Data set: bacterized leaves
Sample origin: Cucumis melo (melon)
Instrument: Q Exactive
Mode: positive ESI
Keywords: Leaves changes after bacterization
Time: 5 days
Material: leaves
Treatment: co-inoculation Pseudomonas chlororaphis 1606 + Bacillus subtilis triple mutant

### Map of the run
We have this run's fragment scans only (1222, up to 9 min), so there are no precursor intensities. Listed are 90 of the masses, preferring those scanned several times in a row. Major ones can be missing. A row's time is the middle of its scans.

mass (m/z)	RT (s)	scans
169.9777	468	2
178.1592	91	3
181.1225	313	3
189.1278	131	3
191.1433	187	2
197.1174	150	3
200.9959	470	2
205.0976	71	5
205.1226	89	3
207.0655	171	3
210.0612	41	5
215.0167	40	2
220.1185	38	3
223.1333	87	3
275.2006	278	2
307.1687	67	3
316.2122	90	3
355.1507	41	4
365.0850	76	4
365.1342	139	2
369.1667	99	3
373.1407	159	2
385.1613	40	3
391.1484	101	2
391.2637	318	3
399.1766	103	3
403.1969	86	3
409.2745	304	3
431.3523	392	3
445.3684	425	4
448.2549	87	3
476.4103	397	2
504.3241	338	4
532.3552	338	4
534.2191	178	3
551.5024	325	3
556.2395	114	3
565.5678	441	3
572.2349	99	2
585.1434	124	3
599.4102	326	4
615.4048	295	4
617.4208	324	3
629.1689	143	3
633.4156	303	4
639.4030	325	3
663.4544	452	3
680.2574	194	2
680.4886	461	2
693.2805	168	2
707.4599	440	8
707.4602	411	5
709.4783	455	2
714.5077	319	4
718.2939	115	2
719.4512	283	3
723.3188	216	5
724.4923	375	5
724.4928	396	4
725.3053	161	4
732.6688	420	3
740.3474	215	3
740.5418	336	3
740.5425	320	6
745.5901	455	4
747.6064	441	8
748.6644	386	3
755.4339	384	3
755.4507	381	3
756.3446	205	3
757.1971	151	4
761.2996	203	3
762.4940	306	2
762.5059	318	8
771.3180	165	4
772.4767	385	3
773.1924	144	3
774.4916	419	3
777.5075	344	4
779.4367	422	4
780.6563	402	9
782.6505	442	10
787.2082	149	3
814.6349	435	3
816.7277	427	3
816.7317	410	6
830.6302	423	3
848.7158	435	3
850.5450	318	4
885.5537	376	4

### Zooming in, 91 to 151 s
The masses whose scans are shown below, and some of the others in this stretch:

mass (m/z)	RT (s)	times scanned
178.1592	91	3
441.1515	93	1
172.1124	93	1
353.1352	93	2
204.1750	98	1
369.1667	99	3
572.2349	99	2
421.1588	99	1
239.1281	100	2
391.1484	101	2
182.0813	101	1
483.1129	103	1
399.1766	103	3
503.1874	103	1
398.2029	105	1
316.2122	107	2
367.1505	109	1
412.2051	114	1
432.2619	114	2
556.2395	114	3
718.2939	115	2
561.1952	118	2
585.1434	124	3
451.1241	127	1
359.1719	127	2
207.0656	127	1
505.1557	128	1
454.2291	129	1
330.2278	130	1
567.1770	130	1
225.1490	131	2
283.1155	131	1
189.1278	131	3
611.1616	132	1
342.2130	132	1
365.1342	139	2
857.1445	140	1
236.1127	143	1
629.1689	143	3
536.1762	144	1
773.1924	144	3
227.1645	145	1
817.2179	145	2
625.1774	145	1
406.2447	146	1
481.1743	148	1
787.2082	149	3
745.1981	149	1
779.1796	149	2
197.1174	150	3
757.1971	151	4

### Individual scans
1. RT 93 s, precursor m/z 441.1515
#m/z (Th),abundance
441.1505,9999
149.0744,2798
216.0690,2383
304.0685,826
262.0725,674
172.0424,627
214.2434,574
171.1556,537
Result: Tentative formulas, best first: C20H29N2O5S2+, score 0.39.

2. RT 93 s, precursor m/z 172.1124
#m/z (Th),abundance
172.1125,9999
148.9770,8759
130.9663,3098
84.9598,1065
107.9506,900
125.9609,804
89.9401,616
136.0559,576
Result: Reads as inorganic or metal-containing ion. (p = 0.80)

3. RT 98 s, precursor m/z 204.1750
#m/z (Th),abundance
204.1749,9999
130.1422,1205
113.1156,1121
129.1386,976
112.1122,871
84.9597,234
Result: Small ions: 112.1122 C7H14N+.

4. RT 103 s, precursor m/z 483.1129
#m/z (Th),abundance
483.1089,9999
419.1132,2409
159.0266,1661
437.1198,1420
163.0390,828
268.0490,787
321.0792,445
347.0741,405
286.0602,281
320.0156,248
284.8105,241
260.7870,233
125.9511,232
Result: Ion formula probably C19H24NaO13+. (p = 0.50).
Peaks: 483.1089 C19H24NaO13+ (precursor) | 347.0741 C15H16NaO8+ | 321.0792 C10H18NaO10+ | 320.0156 C12H9NaO9+• | 163.0390 C9H7O3+ | 159.0266 C4H8NaO5+

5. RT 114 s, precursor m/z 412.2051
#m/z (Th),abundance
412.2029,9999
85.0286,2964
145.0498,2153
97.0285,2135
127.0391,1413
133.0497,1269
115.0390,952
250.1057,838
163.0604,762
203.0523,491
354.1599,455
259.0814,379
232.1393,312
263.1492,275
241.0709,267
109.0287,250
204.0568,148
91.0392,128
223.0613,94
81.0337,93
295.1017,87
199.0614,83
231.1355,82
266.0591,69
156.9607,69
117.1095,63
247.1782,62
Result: Small ions: 163.0604 C6H11O5+, 145.0498 C6H9O4+, 133.0497 C5H9O4+, 127.0391 C6H7O3+, 115.0390 C5H7O3+, 109.0287 C6H5O2+, 97.0285 C5H5O2+, 85.0286 C4H5O2+. Commonly read as 163.0604 (hexose oxonium), though other structures fit.

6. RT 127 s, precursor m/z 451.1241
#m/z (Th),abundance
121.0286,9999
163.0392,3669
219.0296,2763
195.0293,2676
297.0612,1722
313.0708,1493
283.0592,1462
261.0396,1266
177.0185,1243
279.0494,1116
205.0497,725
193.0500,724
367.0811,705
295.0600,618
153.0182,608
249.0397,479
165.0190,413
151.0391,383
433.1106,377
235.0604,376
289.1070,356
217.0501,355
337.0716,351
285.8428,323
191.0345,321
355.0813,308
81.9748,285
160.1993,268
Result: [M+H]+ of C21H22O11; best candidate, uncertain: 6C-glucosyl-2-hydroxynaringenin, O=C(CC(=O)c1c(O)cc(O)c(C2OC(CO)C(O)C(O)C2O)c1O)c1ccc(O)cc1. (p = 0.56).
Structure candidates for C21H22O11 [M+H]+, most likely first: 56% 6C-glucosyl-2-hydroxynaringenin, O=C(CC(=O)c1c(O)cc(O)c(C2OC(CO)C(O)C(O)C2O)c1O)c1ccc(O)cc1 | 5% O=C1CC(O)(c2ccc(O)cc2)Oc2c1c(O)cc(O)c2C1OC(CO)C(O)C(O)C1O | 39% something else
Peaks: 367.0811 C20H15O7+ | 313.0708 C17H13O6+ | 297.0612 C13H13O8+ | 283.0592 C16H11O5+ | 279.0494 C13H11O7+ | 261.0396 C13H9O6+ | 249.0397 C12H9O6+ | 219.0296 C11H7O5+ | 205.0497 C11H9O4+ | 195.0293 C9H7O5+ | 193.0500 C10H9O4+ | 177.0185 C9H5O4+ | 165.0190 C8H5O4+ | 163.0392 C9H7O3+ | 153.0182 C7H5O4+ | 121.0286 C7H5O2+

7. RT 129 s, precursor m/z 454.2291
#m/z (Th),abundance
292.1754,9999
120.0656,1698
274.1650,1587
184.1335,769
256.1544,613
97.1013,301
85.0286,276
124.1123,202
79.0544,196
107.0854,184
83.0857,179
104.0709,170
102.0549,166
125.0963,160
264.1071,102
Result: The ion is C19H36NO11+. (p = 0.93). Likely class: Fatty Acyls.
Peaks: 292.1754 C13H26NO6+ | 274.1650 C13H24NO5+ | 256.1544 C13H22NO4+ | 184.1335 C10H18NO2+ | 120.0656 C4H10NO3+

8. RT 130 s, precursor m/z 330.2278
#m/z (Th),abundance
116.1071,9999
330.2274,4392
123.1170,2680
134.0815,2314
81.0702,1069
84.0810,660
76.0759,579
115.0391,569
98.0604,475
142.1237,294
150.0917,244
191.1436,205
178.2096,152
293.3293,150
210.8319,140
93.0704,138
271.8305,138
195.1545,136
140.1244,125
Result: C17H32NO5+; most likely C17H31NO5 as [M+H]+. No structure assigned. (p = 0.94). Likely class: Fatty Acyls.
Structure candidates for C17H31NO5 [M+H]+, most likely first: 9% COCCN1C(C)(C)CC(OC(=O)CCCC(=O)O)CC1(C)C (in silico) | 6% COCCN1C(C)(C)CC(OC(=O)CCC(=O)OC)CC1(C)C (in silico) | 85% something else
Peaks: 330.2274 C17H32NO5+ (precursor) | 134.0815 C5H12NO3+ | 123.1170 C9H15+ | 116.1071 C6H14NO+ | 115.0391 C5H7O3+ | 98.0604 C5H8NO+ | 84.0810 C5H10N+ | 81.0702 C6H9+ | 76.0759 C3H10NO+

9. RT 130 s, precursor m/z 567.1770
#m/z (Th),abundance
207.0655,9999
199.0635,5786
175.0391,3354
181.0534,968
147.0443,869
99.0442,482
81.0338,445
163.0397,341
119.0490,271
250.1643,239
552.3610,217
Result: Tentative formulas, best first: C32H27N2O8+, score 0.22.

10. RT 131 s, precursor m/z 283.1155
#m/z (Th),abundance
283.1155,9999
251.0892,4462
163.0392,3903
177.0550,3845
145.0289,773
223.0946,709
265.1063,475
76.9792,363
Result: The ion is C12H20NaO6+. (p = 0.92).
Peaks: 283.1155 C12H20NaO6+ (precursor) | 251.0892 C11H16NaO5+ (CH4O lost) | 223.0946 C10H16NaO4+ (C2H4O2 lost) | 177.0550 C10H9O3+ | 163.0392 C9H7O3+ | 145.0289 C9H5O2+

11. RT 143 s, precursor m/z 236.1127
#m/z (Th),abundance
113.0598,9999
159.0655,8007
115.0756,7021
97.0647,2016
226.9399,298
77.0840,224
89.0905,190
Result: C9H18NO6+; most likely C9H14O6 as [M+NH4]+. No structure assigned. (p = 0.86).
Structure candidates for C9H14O6 [M+NH4]+, most likely first: 22% triacetin, CC(=O)OCC(COC(C)=O)OC(C)=O | 78% something else
Peaks: 159.0655 C7H11O4+ (C2H7NO2 lost) | 115.0756 C6H11O2+ | 113.0598 C6H9O2+ | 97.0647 C6H9O+

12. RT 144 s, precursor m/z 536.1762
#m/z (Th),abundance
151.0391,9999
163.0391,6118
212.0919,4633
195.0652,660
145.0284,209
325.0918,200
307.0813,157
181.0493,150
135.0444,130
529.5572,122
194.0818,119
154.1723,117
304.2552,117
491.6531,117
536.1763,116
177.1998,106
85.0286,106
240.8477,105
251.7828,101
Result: The ion is C25H30NO12+. (p = 1.00).
Peaks: 536.1763 C25H30NO12+ (precursor) | 212.0919 C10H14NO4+ | 195.0652 C10H11O4+ | 163.0391 C9H7O3+ | 151.0391 C8H7O3+

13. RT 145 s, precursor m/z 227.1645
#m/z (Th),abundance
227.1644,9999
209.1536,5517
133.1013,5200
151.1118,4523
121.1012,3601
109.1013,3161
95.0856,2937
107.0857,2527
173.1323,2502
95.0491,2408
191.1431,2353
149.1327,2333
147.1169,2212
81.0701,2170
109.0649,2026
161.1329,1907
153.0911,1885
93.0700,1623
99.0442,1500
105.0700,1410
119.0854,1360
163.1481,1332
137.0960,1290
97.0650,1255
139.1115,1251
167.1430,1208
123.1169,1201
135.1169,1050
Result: The ion is C13H23O3+. (p = 1.00).
Peaks: 227.1644 C13H23O3+ (precursor) | 209.1536 C13H21O2+ (H2O lost) | 191.1431 C13H19O+ (2 H2O lost) | 173.1323 C13H17+ (3 H2O lost) | 167.1430 C11H19O+ (C2H4O2 lost) | 163.1481 C12H19+ (CH2O2 + H2O lost) | 161.1329 C12H17+ | 153.0911 C9H13O2+ (C4H10O lost) | 151.1118 C10H15O+ (C3H8O2 lost) | 149.1327 C11H17+ (C2H6O3 lost) | 147.1169 C11H15+ | 139.1115 C9H15O+ (C4H8O2 lost) | 137.0960 C9H13O+ (C4H10O2 lost) | 135.1169 C10H15+ (C3H8O3 lost) | 133.1013 C10H13+ | 123.1169 C9H15+ | 121.1012 C9H13+ | 119.0854 C9H11+ | 109.1013 C8H13+ | 109.0649 C7H9O+ | 107.0857 C8H11+ | 105.0700 C8H9+ | 99.0442 C5H7O2+ | 97.0650 C6H9O+ | 95.0856 C7H11+ | 95.0491 C6H7O+ | 93.0700 C7H9+ | 81.0701 C6H9+

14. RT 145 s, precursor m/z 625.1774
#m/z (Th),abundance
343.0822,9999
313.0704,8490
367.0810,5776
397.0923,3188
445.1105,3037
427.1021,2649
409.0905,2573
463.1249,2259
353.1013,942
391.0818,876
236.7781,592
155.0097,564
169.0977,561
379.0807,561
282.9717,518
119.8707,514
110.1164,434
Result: The ion is C28H33O16+. (p = 1.00). Likely class: Flavonoids.
Peaks: 463.1249 C22H23O11+ | 427.1021 C22H19O9+ | 397.0923 C21H17O8+ | 367.0810 C20H15O7+ | 353.1013 C20H17O6+ | 343.0822 C18H15O7+ | 313.0704 C17H13O6+

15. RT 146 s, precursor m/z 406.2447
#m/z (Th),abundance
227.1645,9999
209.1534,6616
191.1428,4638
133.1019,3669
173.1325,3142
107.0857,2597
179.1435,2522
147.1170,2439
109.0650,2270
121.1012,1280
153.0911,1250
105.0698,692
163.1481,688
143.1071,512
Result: C19H36NO8+; most likely C19H32O8 as [M+NH4]+. No structure assigned. (p = 0.96).
Peaks: 227.1645 C13H23O3+ | 209.1534 C13H21O2+ | 191.1428 C13H19O+ | 179.1435 C12H19O+ | 173.1325 C13H17+ | 163.1481 C12H19+ | 153.0911 C9H13O2+ | 147.1170 C11H15+ | 143.1071 C8H15O2+ | 133.1019 C10H13+ | 121.1012 C9H13+ | 109.0650 C7H9O+ | 107.0857 C8H11+ | 105.0698 C8H9+

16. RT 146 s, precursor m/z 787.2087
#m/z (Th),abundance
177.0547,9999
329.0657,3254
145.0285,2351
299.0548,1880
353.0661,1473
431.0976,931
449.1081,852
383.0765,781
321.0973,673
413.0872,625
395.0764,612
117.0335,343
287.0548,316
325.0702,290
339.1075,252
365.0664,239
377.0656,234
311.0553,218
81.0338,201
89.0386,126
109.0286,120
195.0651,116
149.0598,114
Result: [M+H]+ of C37H38O19: COc1cc(C=CC(=O)OCC2OC(OC3C(c4c(O)cc5oc(-c6ccc(O)c(O)c6)cc(=O)c5c4O)OC(CO)C(O)C3O)C(O)C(O)C2O)ccc1O, or an isomer much like it. (p = 0.99). Likely class: Flavonoids.
Structure candidates for C37H38O19 [M+H]+, most likely first: 19% COc1cc(C=CC(=O)OCC2OC(OC3C(c4c(O)cc5oc(-c6ccc(O)c(O)c6)cc(=O)c5c4O)OC(CO)C(O)C3O)C(O)C(O)C2O)ccc1O | 8% 7-O-(6-feruoylglucosyl)isoorientin, COc1cc(C=CC(=O)OCC2OC(Oc3cc4oc(-c5ccc(O)c(O)c5)cc(=O)c4c(O)c3C3OC(CO)C(O)C(O)C3O)C(O)C(O)C2O)ccc1O | 73% something else
Peaks: 449.1081 C21H21O11+ | 431.0976 C21H19O10+ | 413.0872 C21H17O9+ | 395.0764 C21H15O8+ | 383.0765 C20H15O8+ | 353.0661 C19H13O7+ | 329.0657 C17H13O7+ | 321.0973 C16H17O7+ | 299.0548 C16H11O6+ | 177.0547 C10H9O3+ | 145.0285 C9H5O2+

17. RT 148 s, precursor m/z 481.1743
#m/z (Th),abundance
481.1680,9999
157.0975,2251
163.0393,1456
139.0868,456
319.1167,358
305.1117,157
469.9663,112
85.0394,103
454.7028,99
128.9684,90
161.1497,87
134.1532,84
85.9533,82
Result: Small ions: 157.0975 C7H13N2O2+, 139.0868 C7H11N2O+. Tentative formulas, best first: C27H24F3N2O3+, score 0.13.

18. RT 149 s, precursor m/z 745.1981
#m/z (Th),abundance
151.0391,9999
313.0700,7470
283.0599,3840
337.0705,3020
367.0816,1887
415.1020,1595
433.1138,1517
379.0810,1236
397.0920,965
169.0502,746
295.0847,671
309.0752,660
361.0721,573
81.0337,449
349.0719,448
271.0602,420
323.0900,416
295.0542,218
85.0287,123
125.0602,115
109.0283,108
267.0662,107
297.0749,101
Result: C35H37O18+; most likely C35H36O18 as [M+H]+. No structure assigned. (p = 0.99). Likely class: Flavonoids.
Structure candidates for C35H36O18 [M+H]+, most likely first: 10% COc1cc(C(=O)OCC2OC(OC3C(c4c(O)cc5oc(-c6ccc(O)cc6)cc(=O)c5c4O)OC(CO)C(O)C3O)C(O)C(O)C2O)ccc1O (in silico) | 90% something else
Peaks: 433.1138 C21H21O10+ | 415.1020 C21H19O9+ | 397.0920 C21H17O8+ | 379.0810 C21H15O7+ | 367.0816 C20H15O7+ | 361.0721 C21H13O6+ | 349.0719 C20H13O6+ | 337.0705 C19H13O6+ | 313.0700 C17H13O6+ | 309.0752 C18H13O5+ | 283.0599 C16H11O5+ | 271.0602 C15H11O5+ | 169.0502 C8H9O4+ | 151.0391 C8H7O3+ | 81.0337 C5H5O+

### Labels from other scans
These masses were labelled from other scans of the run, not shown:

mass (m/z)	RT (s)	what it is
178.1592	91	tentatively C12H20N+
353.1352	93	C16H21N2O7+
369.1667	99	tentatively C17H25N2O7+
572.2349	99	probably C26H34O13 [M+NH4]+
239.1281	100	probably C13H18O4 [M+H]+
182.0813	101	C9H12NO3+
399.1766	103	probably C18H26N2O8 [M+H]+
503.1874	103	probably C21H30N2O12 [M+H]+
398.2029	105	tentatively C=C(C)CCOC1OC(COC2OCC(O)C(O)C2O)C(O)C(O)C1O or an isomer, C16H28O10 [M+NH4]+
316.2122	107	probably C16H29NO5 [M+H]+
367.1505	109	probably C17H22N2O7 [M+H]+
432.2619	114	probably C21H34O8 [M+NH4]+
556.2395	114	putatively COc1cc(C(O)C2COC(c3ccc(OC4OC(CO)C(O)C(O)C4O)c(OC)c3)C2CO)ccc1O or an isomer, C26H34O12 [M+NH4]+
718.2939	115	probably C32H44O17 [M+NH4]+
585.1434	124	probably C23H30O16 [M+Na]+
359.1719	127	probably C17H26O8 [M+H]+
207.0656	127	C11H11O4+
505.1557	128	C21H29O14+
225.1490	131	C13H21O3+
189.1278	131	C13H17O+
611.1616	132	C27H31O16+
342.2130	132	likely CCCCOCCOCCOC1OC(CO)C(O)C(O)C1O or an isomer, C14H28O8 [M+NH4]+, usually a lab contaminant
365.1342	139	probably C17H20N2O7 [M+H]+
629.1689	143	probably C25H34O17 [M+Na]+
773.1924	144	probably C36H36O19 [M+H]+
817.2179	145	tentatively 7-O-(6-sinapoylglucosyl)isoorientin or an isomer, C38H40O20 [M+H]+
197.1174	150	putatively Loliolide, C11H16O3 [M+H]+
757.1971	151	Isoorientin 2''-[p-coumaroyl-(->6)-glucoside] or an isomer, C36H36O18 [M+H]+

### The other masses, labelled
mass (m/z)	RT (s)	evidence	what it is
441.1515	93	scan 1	unknown
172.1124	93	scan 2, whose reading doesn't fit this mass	unknown
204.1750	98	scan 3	unknown
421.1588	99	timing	probably [M+Na]+ of the molecule that gives 399.1766 (C18H26N2O8)
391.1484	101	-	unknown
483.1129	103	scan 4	tentatively C19H24NaO13+
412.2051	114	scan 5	unknown
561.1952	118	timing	probably [M+Na]+ of the molecule that gives 556.2395 (C26H34O12)
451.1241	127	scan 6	tentatively 6C-glucosyl-2-hydroxynaringenin, C21H22O11 [M+H]+
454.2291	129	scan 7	C19H36NO11+
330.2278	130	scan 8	probably C17H31NO5 [M+H]+
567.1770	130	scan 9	unknown
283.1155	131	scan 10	C12H20NaO6+
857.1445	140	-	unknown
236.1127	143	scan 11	probably C9H14O6 [M+NH4]+
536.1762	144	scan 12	C25H30NO12+
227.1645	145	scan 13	C13H23O3+
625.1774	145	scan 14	C28H33O16+
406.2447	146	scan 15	probably C19H32O8 [M+NH4]+
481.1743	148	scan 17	unknown
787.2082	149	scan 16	COc1cc(C=CC(=O)OCC2OC(OC3C(c4c(O)cc5oc(-c6ccc(O)c(O)c6)cc(=O)c5c4O)OC(CO)C(O)C3O)C(O)C(O)C2O)ccc1O or an isomer, C37H38O19 [M+H]+
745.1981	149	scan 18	probably C35H36O18 [M+H]+
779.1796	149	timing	probably [M+Na]+ of the molecule that gives 757.1971 (C36H36O18)

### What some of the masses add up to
- At 103 s, 2 masses probably come from one molecule, C18H26N2O8: 399.1766 [M+H]+ and 421.1588 [M+Na]+.
- At 114 s, 2 masses probably come from one molecule, putatively COc1cc(C(O)C2COC(c3ccc(OC4OC(CO)C(O)C(O)C4O)c(OC)c3)C2CO)ccc1O or an isomer (C26H34O12): 556.2395 [M+NH4]+ and 561.1952 [M+Na]+.
- At 151 s, 2 masses probably come from one molecule, Isoorientin 2''-[p-coumaroyl-(->6)-glucoside] or an isomer (C36H36O18): 757.1971 [M+H]+ and 779.1796 [M+Na]+.